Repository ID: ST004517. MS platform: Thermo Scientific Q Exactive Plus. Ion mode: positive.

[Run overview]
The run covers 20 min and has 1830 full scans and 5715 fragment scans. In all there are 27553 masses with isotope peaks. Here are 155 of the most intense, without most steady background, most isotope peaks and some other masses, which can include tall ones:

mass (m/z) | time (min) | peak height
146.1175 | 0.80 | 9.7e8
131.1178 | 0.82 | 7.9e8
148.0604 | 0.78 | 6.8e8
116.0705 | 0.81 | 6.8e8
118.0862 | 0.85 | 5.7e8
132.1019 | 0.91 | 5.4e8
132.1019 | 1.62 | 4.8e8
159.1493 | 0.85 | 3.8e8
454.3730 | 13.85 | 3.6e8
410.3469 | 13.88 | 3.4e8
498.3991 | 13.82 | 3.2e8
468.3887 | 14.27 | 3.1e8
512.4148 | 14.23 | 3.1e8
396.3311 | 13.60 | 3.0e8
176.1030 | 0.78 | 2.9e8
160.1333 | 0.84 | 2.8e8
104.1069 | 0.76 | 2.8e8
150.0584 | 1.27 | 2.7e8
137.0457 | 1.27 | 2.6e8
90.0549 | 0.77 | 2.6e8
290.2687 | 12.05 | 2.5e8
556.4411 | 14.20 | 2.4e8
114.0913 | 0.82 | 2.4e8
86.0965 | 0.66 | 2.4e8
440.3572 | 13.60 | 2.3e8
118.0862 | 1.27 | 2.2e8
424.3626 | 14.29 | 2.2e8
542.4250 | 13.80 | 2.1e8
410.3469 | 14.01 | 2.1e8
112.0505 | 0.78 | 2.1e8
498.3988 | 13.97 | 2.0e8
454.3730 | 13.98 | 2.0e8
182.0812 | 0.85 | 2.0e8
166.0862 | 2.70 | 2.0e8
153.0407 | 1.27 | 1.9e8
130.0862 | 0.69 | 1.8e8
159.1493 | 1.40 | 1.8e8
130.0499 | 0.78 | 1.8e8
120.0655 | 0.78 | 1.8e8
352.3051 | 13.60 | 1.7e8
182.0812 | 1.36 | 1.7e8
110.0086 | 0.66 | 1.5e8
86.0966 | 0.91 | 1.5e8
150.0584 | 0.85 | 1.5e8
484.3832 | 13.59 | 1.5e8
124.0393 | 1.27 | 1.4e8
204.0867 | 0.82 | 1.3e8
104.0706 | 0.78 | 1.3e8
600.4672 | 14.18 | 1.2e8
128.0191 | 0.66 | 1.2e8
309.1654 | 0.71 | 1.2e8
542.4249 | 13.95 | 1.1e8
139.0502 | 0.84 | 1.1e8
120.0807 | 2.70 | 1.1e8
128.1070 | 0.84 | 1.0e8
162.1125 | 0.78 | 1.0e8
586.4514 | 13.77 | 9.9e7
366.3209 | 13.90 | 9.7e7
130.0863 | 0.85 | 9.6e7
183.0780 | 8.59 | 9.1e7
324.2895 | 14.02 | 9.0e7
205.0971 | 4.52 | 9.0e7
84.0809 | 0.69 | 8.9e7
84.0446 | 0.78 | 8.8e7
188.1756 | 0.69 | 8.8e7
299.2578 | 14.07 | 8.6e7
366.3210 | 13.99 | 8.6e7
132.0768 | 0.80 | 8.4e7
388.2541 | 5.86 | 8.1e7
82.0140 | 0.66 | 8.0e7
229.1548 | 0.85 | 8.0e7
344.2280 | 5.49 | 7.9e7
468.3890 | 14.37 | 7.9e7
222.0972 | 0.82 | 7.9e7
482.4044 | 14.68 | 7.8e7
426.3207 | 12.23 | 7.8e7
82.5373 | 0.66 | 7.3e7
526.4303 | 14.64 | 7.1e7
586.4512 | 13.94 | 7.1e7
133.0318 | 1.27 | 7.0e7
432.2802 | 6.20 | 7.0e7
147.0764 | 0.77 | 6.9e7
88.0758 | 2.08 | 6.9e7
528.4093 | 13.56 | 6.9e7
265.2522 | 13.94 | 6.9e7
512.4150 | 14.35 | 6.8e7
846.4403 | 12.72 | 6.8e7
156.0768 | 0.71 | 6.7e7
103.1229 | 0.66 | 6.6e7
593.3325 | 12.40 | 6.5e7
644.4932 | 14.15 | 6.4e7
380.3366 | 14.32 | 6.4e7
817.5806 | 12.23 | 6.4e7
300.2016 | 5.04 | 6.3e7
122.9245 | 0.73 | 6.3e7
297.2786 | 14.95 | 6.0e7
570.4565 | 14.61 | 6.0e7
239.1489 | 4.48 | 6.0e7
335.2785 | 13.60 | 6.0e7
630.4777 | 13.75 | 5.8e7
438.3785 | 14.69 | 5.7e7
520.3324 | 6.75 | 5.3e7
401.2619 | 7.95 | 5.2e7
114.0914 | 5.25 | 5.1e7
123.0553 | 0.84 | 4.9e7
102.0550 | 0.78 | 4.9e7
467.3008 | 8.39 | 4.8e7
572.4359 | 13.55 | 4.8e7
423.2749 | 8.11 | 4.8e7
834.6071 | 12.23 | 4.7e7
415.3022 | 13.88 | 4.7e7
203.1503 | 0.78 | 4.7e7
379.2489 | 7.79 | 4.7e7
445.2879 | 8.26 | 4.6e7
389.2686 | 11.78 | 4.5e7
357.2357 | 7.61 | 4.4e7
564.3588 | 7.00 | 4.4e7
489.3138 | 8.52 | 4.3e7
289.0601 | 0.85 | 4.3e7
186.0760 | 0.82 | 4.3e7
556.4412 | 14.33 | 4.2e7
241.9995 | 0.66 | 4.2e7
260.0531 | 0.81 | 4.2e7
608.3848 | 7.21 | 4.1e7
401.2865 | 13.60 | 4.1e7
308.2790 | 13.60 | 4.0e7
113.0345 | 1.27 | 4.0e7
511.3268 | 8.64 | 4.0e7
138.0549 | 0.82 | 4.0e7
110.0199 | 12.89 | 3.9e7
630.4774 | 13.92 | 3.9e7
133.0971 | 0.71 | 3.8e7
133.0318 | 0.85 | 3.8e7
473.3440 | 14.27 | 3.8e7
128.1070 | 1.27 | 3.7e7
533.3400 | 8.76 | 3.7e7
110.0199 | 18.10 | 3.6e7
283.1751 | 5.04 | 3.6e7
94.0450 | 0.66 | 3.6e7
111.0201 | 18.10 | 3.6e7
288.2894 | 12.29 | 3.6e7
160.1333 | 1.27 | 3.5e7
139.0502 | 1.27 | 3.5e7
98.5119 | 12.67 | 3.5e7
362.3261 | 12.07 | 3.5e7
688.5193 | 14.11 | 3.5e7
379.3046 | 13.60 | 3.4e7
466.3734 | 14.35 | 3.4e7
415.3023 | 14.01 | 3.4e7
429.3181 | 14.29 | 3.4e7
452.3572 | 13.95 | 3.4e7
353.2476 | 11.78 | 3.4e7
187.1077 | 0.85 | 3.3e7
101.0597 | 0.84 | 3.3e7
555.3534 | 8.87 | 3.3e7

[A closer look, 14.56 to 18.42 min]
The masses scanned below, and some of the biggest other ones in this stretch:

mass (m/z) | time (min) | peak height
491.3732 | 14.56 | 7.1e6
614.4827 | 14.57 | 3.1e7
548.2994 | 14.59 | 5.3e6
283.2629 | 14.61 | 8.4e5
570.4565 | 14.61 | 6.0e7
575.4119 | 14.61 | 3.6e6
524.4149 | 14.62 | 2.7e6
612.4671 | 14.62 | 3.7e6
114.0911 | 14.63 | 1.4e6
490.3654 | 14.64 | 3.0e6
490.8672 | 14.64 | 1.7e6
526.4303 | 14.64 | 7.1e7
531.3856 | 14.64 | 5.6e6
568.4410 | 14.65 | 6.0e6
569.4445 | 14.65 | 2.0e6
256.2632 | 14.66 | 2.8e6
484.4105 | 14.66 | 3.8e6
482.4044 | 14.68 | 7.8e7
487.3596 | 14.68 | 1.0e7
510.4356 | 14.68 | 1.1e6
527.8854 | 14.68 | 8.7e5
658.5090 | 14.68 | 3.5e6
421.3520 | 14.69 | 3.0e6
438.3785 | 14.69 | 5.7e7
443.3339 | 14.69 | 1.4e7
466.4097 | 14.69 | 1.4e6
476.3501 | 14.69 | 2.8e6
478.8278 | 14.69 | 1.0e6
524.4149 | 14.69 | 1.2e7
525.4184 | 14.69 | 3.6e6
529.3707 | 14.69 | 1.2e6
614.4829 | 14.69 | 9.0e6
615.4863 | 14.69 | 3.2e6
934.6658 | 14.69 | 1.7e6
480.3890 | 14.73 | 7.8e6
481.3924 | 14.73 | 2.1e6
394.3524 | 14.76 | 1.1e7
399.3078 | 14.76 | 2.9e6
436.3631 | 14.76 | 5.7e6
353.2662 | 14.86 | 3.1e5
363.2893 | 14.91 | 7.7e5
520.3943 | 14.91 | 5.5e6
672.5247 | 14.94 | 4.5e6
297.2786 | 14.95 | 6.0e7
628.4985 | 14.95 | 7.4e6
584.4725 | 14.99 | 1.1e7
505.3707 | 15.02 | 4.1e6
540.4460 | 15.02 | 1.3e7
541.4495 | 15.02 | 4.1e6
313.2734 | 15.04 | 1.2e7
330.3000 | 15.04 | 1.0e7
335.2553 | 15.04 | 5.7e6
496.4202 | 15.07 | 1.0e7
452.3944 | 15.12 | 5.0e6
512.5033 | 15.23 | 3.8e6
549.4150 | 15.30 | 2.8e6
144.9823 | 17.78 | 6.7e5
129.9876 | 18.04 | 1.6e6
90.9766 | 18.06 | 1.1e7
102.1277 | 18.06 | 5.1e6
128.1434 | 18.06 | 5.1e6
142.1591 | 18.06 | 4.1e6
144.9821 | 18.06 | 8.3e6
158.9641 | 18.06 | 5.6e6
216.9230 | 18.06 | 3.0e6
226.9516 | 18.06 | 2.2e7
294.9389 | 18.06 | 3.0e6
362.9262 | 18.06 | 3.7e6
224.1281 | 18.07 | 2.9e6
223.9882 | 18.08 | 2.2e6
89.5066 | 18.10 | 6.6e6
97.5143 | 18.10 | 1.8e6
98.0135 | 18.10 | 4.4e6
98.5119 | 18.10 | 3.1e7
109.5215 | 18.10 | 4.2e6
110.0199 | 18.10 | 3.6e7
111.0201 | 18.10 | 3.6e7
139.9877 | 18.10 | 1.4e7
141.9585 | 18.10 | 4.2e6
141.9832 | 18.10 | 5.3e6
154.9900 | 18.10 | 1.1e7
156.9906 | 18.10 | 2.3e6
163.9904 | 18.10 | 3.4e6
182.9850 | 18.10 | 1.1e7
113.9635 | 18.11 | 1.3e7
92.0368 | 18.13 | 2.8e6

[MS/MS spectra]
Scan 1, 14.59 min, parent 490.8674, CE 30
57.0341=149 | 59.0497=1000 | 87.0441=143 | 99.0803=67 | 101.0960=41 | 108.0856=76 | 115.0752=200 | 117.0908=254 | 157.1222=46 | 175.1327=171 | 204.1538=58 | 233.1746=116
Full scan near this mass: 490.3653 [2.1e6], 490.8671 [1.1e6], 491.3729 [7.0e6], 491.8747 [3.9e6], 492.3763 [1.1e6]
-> By mass alone: 117.0908 C6H13O2+, 115.0752 C6H11O2+, 99.0803 C6H11O+, 87.0441 C4H7O2+, 59.0497 C3H7O+, 57.0341 C3H5O+. Formula: undetermined. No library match. The spectrum may be mixed.

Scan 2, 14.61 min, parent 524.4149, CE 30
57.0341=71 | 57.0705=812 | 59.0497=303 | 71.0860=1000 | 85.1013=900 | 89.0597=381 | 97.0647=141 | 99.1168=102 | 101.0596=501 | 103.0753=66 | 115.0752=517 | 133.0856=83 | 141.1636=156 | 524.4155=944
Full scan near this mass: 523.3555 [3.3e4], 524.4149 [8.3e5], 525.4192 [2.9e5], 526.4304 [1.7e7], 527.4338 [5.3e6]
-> Best ion formula, uncertain: C27H58NO8+. Estimated probability 0.65.
Peaks:
  57.0341 C3H5O+
  57.0705 C4H9+
  59.0497 C3H7O+
  71.0860 C5H11+
  85.1013 C6H13+
  97.0647 C6H9O+
  99.1168 C7H15+
  101.0596 C5H9O2+
  103.0753 C5H11O2+
  115.0752 C6H11O2+
  141.1636 C10H21+
  524.4155 precursor

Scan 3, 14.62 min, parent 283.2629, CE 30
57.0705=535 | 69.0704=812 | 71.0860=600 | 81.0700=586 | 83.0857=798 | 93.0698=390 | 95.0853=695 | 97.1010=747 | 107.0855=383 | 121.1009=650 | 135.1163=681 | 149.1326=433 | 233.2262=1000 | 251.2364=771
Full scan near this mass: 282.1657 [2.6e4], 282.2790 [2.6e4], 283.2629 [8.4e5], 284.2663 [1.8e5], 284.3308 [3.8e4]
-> Composition C18H35O2+; not identified further. Estimated probability 1.00. Class: Fatty Acyls.
Peaks:
  57.0705 C4H9+
  69.0704 C5H9+
  71.0860 C5H11+
  81.0700 C6H9+
  83.0857 C6H11+
  93.0698 C7H9+
  95.0853 C7H11+
  97.1010 C7H13+
  107.0855 C8H11+
  121.1009 C9H13+
  135.1163 C10H15+
  149.1326 C11H17+
  233.2262 C17H29+
  251.2364 C17H31O+

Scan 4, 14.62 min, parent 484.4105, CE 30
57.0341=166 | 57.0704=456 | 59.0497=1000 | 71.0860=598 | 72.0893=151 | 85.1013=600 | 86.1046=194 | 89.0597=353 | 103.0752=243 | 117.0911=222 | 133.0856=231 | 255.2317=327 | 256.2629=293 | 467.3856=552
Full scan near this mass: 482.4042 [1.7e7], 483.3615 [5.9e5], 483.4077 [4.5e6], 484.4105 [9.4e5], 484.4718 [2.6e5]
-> Mass differences fit NH3 to 467.3856. By mass alone: 117.0911 C6H13O2+, 103.0752 C5H11O2+, 89.0597 C4H9O2+, 85.1013 C6H13+, 71.0860 C5H11+, 59.0497 C3H7O+, 57.0704 C4H9+, 57.0341 C3H5O+. Often a marker: 89.0597 (polyethylene glycol unit); isomers are possible. Formula: undetermined. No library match.

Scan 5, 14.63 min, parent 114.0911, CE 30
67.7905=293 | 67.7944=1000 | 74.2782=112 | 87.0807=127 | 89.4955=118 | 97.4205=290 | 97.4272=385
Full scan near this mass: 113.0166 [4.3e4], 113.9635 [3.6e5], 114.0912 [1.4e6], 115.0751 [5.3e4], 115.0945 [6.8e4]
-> Best ion formula, uncertain: C6H12NO+. This scan alone may not settle the call. Some main peaks are unassigned, so the spectrum may be mixed.

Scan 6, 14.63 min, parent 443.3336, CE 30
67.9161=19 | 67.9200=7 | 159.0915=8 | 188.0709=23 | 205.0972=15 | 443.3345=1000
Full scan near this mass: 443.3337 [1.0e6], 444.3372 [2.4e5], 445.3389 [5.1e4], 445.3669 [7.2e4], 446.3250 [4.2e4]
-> Composition C23H48NaO6+; not identified further. This ion alone may not settle the call.

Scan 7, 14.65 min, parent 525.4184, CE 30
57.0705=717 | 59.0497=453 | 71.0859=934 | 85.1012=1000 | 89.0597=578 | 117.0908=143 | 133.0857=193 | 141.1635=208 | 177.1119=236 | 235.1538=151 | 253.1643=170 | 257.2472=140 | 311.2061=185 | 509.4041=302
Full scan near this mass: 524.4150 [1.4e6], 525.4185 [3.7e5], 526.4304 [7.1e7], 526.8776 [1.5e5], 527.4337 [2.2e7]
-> By mass alone: 141.1635 C10H21+, 117.0908 C6H13O2+, 89.0597 C4H9O2+, 85.1012 C6H13+, 71.0859 C5H11+, 59.0497 C3H7O+, 57.0705 C4H9+. Often a marker: 89.0597 (polyethylene glycol unit); isomers are possible. Formula: undetermined. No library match.

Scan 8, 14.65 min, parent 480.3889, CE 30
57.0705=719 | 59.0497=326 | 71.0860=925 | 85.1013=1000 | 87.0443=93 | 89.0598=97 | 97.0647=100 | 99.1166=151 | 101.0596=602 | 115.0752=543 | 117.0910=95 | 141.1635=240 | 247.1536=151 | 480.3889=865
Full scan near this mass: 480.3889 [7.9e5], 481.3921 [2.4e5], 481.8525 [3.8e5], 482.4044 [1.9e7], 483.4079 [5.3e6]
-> Ion C25H54NO7+, likely [M+NH4]+ of C25H50O7; structure open. Estimated probability 0.74.
Peaks:
  57.0705 C4H9+
  59.0497 C3H7O+
  71.0860 C5H11+
  85.1013 C6H13+
  87.0443 C4H7O2+
  97.0647 C6H9O+
  99.1166 C7H15+
  101.0596 C5H9O2+
  115.0752 C6H11O2+
  117.0910 C6H13O2+
  141.1635 C10H21+
  247.1536 C12H23O5+
  480.3889 precursor

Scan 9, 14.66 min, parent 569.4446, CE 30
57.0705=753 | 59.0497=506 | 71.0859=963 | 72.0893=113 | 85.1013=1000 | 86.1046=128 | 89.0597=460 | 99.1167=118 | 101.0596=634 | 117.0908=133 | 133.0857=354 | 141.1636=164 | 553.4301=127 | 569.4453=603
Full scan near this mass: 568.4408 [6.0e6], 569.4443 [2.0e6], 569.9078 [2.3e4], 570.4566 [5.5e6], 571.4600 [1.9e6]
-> Best ion formula, uncertain: C29H62NO9+. The selected precursor is its M+1 isotope peak. Estimated probability 0.75.

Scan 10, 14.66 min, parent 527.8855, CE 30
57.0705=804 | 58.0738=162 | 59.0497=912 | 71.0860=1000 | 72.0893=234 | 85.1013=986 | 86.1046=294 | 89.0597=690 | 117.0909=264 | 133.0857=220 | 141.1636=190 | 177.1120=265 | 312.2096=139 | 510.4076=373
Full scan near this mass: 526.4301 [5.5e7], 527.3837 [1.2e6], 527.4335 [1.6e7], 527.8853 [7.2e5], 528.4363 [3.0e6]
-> By mass alone: 141.1636 C10H21+, 117.0909 C6H13O2+, 89.0597 C4H9O2+, 85.1013 C6H13+, 71.0860 C5H11+, 59.0497 C3H7O+, 57.0705 C4H9+. Often a marker: 89.0597 (polyethylene glycol unit); isomers are possible. Formula: undetermined. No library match. The spectrum may be mixed.

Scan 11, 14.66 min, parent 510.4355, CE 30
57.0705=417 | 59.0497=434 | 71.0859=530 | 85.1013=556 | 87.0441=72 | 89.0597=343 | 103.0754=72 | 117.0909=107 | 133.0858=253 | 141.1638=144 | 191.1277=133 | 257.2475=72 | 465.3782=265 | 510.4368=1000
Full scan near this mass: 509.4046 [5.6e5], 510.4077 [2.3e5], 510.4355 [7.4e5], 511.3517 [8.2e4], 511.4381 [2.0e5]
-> [M+NH4]+ of C27H56O7; a weak lead is CCCCCCCCCCCCOCC(C)OCC(C)OCC(C)OCCOCCOCCO or something close to it. Estimated probability 0.51. Class: Organooxygen compounds.
Structure candidates for C27H56O7 [M+NH4]+, most likely first:
  CCCCCCCCCCCCOCC(C)OCC(C)OCC(C)OCCOCCOCCO (0.11)
  other (0.89)
Peaks:
  57.0705 C4H9+
  59.0497 C3H7O+
  71.0859 C5H11+
  85.1013 C6H13+
  87.0441 C4H7O2+
  103.0754 C5H11O2+
  117.0909 C6H13O2+
  141.1638 C10H21+
  191.1277 C9H19O4+
  257.2475 C16H33O2+
  465.3782 C25H53O7+
  510.4368 precursor

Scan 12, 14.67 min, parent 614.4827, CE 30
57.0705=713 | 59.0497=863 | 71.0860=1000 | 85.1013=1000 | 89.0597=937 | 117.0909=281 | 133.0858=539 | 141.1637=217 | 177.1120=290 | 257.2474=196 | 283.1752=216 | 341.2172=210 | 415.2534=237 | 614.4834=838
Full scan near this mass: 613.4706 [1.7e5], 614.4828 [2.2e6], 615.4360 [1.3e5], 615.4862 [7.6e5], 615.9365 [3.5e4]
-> [M+NH4]+ of C31H64O10; a weak lead is CCCCCCCCCCOCC(C)OCC(C)OCC(C)OCCOCCOCCOCCOCCOCCO or something close to it. Estimated probability 0.60. Class: Organooxygen compounds.
Peaks:
  57.0705 C4H9+
  59.0497 C3H7O+
  71.0860 C5H11+
  85.1013 C6H13+
  89.0597 C4H9O2+
  117.0909 C6H13O2+
  141.1637 C10H21+
  177.1120 C8H17O4+
  257.2474 C16H33O2+
  283.1752 C12H27O7+
  341.2172 C15H33O8+
  415.2534 C18H39O10+
  614.4834 precursor

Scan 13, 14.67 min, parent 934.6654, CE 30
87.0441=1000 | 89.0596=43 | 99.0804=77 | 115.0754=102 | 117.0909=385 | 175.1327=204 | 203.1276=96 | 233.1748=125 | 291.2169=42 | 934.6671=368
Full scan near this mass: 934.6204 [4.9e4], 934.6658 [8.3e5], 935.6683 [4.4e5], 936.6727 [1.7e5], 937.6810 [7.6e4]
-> By mass alone: 117.0909 C6H13O2+, 115.0754 C6H11O2+, 99.0804 C6H11O+, 87.0441 C4H7O2+. Formula: undetermined. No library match.

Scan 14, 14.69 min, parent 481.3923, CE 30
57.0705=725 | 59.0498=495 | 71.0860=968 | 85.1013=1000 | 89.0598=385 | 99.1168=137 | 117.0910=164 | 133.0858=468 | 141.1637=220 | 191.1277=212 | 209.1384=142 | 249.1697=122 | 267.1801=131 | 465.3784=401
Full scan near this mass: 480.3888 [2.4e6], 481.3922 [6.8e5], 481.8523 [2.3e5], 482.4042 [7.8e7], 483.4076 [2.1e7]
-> Best ion formula, uncertain: C25H54NO7+. The selected precursor is its M+1 isotope peak. Estimated probability 0.72.

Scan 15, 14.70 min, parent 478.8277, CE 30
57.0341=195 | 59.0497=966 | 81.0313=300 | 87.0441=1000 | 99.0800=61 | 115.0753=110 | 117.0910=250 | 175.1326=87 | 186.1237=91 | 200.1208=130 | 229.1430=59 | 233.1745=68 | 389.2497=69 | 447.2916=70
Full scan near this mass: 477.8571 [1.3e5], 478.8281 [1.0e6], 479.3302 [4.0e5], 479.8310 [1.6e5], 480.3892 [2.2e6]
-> By mass alone: 117.0910 C6H13O2+, 115.0753 C6H11O2+, 87.0441 C4H7O2+, 59.0497 C3H7O+, 57.0341 C3H5O+. Formula: undetermined. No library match.

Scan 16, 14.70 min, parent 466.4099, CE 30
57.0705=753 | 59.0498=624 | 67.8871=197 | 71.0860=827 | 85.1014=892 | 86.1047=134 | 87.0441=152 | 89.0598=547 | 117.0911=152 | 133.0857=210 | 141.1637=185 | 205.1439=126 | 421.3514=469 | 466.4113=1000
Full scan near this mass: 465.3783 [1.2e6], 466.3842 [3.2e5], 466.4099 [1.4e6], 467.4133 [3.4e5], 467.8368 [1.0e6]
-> Best ion formula, uncertain: C25H56NO6+. Estimated probability 0.68.
Structure candidates for C25H52O6 [M+NH4]+, most likely first:
  CCCCCCCCCCOCC(C)OCC(C)OCC(C)OCC(C)OCC(C)O (in silico) (0.12)
  CCCCCCCCCCCCOCC(C)OCC(C)OCC(C)OCCOCCO (0.06)
  CCCCCCCCCCOC(C)COC(C)COC(C)COC(C)COC(C)CO (0.04)
  other (0.78)
Peaks:
  57.0705 C4H9+
  59.0498 C3H7O+
  71.0860 C5H11+
  85.1014 C6H13+
  87.0441 C4H7O2+
  117.0911 C6H13O2+
  141.1637 C10H21+
  205.1439 C10H21O4+
  421.3514 C23H49O6+
  466.4113 precursor

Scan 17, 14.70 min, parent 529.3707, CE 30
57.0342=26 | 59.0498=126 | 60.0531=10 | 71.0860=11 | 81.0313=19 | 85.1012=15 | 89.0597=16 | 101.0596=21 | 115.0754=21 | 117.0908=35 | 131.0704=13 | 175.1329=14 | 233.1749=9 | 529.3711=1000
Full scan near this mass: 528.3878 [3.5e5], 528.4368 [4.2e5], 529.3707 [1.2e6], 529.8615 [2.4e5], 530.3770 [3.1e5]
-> By mass alone: 131.0704 C6H11O3+, 115.0754 C6H11O2+, 101.0596 C5H9O2+, 89.0597 C4H9O2+, 85.1012 C6H13+, 71.0860 C5H11+, 59.0498 C3H7O+, 57.0342 C3H5O+. Tentative formulas, best first: C27H54NaO8+, score 0.18. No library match.

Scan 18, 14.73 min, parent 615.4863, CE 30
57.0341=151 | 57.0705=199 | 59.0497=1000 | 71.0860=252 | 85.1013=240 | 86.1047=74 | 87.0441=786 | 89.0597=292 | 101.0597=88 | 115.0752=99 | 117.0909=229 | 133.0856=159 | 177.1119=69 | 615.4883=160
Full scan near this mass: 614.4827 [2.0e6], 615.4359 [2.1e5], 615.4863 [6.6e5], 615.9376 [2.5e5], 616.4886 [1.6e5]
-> [M+NH4]+ of C31H64O10; a weak lead is CCCCCCCCCCOCC(C)OCC(C)OCC(C)OCCOCCOCCOCCOCCOCCO or something close to it. Estimated probability 0.54. Class: Organooxygen compounds. The selected precursor is its M+1 isotope peak.

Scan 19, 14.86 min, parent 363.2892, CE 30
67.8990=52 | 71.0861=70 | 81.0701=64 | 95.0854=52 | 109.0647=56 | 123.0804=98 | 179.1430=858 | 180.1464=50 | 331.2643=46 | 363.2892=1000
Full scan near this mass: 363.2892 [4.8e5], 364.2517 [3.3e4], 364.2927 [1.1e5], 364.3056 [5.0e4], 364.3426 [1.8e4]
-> [M+H]+ of C23H38O3; a weak lead is methyl 11-(3,4-dimethyl-5-pentylfuran-2-yl)undec-10-enoate, CCCCCc1oc(C=CCCCCCCCCC(=O)OC)c(C)c1C or something close to it. Estimated probability 0.55.
Peaks:
  71.0861 C5H11+
  81.0701 C6H9+
  95.0854 C7H11+
  109.0647 C7H9O+
  123.0804 C8H11O+
  179.1430 C12H19O+
  331.2643 C22H35O2+
  363.2892 precursor

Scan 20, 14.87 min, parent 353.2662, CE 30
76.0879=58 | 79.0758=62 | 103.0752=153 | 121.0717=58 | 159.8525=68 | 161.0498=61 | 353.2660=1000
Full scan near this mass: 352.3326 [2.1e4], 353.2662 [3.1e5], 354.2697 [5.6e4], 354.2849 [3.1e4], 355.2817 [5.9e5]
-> Composition C19H38NaO4+; not identified further. This ion alone may not settle the call.

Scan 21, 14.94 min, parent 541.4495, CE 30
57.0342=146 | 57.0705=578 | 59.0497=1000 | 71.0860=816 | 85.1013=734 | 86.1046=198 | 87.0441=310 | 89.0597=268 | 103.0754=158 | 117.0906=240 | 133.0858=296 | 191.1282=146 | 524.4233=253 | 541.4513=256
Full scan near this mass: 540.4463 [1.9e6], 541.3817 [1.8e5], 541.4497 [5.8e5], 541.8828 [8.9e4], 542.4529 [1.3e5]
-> Ion C28H62NO8+, likely [M+NH4]+ of C28H58O8; structure open. Estimated probability 0.87. Class: Organooxygen compounds. The selected precursor is its M+1 isotope peak.

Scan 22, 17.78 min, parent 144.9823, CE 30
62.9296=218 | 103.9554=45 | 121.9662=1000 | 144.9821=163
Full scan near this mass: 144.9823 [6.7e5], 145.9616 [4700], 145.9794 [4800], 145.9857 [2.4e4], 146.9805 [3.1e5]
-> Reads as inorganic or metal-containing ion. Estimated probability 0.80.

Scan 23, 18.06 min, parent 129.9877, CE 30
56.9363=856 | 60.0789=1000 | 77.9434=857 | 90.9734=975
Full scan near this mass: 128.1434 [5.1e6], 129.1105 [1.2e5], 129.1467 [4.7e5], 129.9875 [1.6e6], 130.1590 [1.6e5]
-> Reads as inorganic or metal-containing ion. Estimated probability 0.65.

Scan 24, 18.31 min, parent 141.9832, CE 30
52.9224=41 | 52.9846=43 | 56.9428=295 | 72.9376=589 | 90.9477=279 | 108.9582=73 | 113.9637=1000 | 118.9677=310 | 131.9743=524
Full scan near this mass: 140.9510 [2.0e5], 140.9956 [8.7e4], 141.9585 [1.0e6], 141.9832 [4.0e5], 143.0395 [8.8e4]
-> Reads as inorganic or metal-containing ion. Estimated probability 0.80. The spectrum may be mixed.

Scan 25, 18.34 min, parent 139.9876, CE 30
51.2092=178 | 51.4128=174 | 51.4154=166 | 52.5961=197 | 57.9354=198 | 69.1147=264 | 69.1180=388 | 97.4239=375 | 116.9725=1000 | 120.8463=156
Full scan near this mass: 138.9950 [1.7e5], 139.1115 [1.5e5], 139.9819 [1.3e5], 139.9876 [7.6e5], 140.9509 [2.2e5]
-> Reads as inorganic or metal-containing ion. This scan alone may not settle the call. Estimated probability 0.78.

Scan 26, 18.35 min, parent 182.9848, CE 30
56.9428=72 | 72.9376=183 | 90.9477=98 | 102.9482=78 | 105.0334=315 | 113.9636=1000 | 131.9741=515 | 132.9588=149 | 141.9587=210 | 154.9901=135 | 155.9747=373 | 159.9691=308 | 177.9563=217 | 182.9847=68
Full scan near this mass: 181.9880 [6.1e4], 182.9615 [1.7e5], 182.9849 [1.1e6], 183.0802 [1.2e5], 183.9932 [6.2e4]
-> Reads as inorganic or metal-containing ion. Estimated probability 0.80.

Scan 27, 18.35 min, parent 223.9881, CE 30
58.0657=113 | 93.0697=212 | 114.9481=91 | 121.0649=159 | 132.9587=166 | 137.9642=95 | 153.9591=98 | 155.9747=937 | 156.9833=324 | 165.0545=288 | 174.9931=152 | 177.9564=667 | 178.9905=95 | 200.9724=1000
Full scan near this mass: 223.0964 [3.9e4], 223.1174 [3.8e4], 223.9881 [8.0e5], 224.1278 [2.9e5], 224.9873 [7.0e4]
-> Reads as inorganic or metal-containing ion. Estimated probability 0.80.

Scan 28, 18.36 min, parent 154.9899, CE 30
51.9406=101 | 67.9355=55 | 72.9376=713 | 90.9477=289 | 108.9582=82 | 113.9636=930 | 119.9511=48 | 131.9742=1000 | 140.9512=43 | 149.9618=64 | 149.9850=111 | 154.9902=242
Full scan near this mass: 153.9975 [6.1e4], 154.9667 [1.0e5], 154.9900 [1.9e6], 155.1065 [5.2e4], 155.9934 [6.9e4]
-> Reads as inorganic or metal-containing ion. Estimated probability 0.80.

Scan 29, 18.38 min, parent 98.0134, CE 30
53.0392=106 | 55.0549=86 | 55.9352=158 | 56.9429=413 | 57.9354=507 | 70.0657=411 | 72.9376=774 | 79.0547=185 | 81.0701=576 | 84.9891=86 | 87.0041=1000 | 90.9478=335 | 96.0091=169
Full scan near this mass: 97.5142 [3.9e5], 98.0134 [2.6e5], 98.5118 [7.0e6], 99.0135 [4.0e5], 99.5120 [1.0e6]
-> Formula: undetermined. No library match. The spectrum may be mixed.

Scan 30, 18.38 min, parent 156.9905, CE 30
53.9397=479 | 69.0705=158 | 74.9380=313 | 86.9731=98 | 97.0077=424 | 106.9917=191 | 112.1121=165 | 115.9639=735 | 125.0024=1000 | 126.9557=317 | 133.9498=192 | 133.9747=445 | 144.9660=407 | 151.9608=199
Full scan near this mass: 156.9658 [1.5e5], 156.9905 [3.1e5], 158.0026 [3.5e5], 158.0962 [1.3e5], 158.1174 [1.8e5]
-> Reads as inorganic or metal-containing ion. Estimated probability 0.80.

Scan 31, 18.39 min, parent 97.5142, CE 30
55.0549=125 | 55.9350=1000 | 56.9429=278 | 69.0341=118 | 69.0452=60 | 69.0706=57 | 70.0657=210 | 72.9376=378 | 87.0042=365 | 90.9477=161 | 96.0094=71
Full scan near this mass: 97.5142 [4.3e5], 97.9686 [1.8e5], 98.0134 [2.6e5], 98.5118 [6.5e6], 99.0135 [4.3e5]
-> Formula: undetermined. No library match. The spectrum may be mixed.

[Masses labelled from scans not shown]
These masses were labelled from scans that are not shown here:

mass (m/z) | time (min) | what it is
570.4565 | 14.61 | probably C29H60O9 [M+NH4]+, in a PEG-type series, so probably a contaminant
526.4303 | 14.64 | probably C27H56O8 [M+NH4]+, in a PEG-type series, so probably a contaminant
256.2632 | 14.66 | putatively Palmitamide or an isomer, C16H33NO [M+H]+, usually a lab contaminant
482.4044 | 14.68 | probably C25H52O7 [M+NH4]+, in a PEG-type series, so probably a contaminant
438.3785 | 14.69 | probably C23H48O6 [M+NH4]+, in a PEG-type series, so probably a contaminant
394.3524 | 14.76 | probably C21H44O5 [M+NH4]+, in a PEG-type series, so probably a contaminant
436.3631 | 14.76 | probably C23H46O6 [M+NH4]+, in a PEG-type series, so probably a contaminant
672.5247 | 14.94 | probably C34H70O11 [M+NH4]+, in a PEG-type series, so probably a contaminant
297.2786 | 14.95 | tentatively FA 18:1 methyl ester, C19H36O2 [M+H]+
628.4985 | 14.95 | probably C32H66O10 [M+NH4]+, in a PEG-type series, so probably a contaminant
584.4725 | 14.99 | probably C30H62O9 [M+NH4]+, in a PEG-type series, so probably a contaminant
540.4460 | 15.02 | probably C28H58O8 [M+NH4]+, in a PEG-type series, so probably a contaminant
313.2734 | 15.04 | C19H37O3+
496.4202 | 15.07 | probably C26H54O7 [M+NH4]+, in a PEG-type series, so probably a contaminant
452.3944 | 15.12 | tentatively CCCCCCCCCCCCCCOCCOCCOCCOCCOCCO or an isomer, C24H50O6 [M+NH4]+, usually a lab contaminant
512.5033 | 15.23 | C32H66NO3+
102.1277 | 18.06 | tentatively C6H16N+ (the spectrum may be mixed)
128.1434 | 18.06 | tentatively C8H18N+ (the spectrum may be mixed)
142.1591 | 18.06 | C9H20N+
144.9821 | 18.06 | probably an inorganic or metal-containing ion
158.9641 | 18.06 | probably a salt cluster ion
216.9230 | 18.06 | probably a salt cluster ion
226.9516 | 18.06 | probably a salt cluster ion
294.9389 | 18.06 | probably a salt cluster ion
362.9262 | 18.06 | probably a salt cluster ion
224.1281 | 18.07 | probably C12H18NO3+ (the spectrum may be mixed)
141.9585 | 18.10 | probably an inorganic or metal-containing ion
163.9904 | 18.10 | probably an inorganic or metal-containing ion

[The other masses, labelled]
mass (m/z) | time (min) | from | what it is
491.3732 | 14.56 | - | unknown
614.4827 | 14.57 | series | likely a PEG-type polymer or detergent, in a series with steps of C2H4O
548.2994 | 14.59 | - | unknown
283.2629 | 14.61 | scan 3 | C18H35O2+
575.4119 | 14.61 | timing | probably [M+Na]+ of the molecule that gives 570.4565 (C29H60O9), in a PEG-type series, so probably a contaminant
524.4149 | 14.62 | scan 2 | tentatively C27H58NO8+
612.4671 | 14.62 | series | likely a PEG-type polymer or detergent, in a series with steps of C2H4O
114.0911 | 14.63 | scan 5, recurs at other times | tentatively C6H12NO+ (the spectrum may be mixed) (perhaps background, or a peak's tail)
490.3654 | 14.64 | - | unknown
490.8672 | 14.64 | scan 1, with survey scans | probably an isotope peak of 490.3654
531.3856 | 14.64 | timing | probably [M+Na]+ of the molecule that gives 526.4303 (C27H56O8), in a PEG-type series, so probably a contaminant
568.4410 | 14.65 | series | likely a PEG-type polymer or detergent, in a series with steps of C2H4O
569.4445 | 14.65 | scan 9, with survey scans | probably an isotope peak of 568.4410
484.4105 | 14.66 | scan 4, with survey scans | probably an isotope peak of 482.4044
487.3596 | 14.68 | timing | probably [M+Na]+ of the molecule that gives 482.4044 (C25H52O7), in a PEG-type series, so probably a contaminant
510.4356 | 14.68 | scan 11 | tentatively CCCCCCCCCCCCOCC(C)OCC(C)OCC(C)OCCOCCOCCO or an isomer, C27H56O7 [M+NH4]+, usually a lab contaminant
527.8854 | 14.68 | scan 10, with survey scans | probably an isotope peak of 527.3838
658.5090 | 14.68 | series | likely a PEG-type polymer or detergent, in a series with steps of C2H4O
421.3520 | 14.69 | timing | probably [M+H]+ of the molecule that gives 438.3785 (C23H48O6), in a PEG-type series, so probably a contaminant
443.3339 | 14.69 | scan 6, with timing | probably [M+Na]+ of the molecule that gives 438.3785 (C23H48O6), in a PEG-type series, so probably a contaminant
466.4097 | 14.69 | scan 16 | tentatively C25H56NO6+
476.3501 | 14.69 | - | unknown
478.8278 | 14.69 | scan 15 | unknown
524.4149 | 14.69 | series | likely a PEG-type polymer or detergent, in a series with steps of C2H4O
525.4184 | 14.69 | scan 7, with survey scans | probably an isotope peak of 524.4149
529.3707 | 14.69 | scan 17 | unknown
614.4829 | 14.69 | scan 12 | tentatively CCCCCCCCCCOCC(C)OCC(C)OCC(C)OCCOCCOCCOCCOCCOCCO or an isomer, C31H64O10 [M+NH4]+, usually a lab contaminant
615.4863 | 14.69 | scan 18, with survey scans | probably an isotope peak of 614.4829
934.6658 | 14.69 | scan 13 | unknown
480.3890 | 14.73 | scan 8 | probably C25H50O7 [M+NH4]+, in a PEG-type series, so probably a contaminant
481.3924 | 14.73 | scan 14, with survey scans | probably an isotope peak of 480.3890
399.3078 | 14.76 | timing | probably [M+Na]+ of the molecule that gives 394.3524 (C21H44O5), in a PEG-type series, so probably a contaminant
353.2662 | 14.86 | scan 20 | probably C19H38NaO4+
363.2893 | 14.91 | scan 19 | tentatively methyl 11-(3,4-dimethyl-5-pentylfuran-2-yl)undec-10-enoate or an isomer, C23H38O3 [M+H]+
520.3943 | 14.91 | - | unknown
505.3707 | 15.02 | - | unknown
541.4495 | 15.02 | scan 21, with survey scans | probably an isotope peak of 540.4460
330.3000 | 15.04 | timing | probably [M+NH4]+ of the molecule that gives 313.2734 (C19H36O3)
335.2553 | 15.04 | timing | probably [M+Na]+ of the molecule that gives 313.2734 (C19H36O3)
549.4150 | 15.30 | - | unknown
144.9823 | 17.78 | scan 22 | probably an inorganic or metal-containing ion
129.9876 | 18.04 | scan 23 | probably an inorganic or metal-containing ion
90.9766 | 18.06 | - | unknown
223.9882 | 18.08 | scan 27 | probably an inorganic or metal-containing ion
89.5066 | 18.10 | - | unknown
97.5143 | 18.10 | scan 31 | unknown
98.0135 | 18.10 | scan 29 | unknown
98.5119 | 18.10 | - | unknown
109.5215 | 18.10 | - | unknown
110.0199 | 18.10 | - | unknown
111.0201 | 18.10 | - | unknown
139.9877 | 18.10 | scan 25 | probably an inorganic or metal-containing ion
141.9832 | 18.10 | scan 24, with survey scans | probably an isotope peak of 139.9877
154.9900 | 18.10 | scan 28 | probably an inorganic or metal-containing ion
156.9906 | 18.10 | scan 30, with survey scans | probably an isotope peak of 154.9900
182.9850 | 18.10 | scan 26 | probably an inorganic or metal-containing ion
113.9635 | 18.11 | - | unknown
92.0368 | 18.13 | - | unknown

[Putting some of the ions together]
- At 14.61 min, 2 masses probably come from one molecule, C29H60O9, in a PEG-type series, so probably a contaminant: 570.4565 [M+NH4]+ and 575.4119 [M+Na]+.
- At 14.64 min, 2 masses probably come from one molecule, C27H56O8, in a PEG-type series, so probably a contaminant: 526.4303 [M+NH4]+ and 531.3856 [M+Na]+.
- At 14.68 min, 2 masses probably come from one molecule, C25H52O7, in a PEG-type series, so probably a contaminant: 482.4044 [M+NH4]+ and 487.3596 [M+Na]+.
- At 14.69 min, 3 masses probably come from one molecule, C23H48O6, in a PEG-type series, so probably a contaminant: 438.3785 [M+NH4]+, 421.3520 [M+H]+ and 443.3339 [M+Na]+.
- At 14.76 min, 2 masses probably come from one molecule, C21H44O5, in a PEG-type series, so probably a contaminant: 394.3524 [M+NH4]+ and 399.3078 [M+Na]+.
- At 15.04 min, 3 masses probably come from one molecule, C19H36O3: 313.2734 [M+H]+, 335.2553 [M+Na]+ and 330.3000 [M+NH4]+.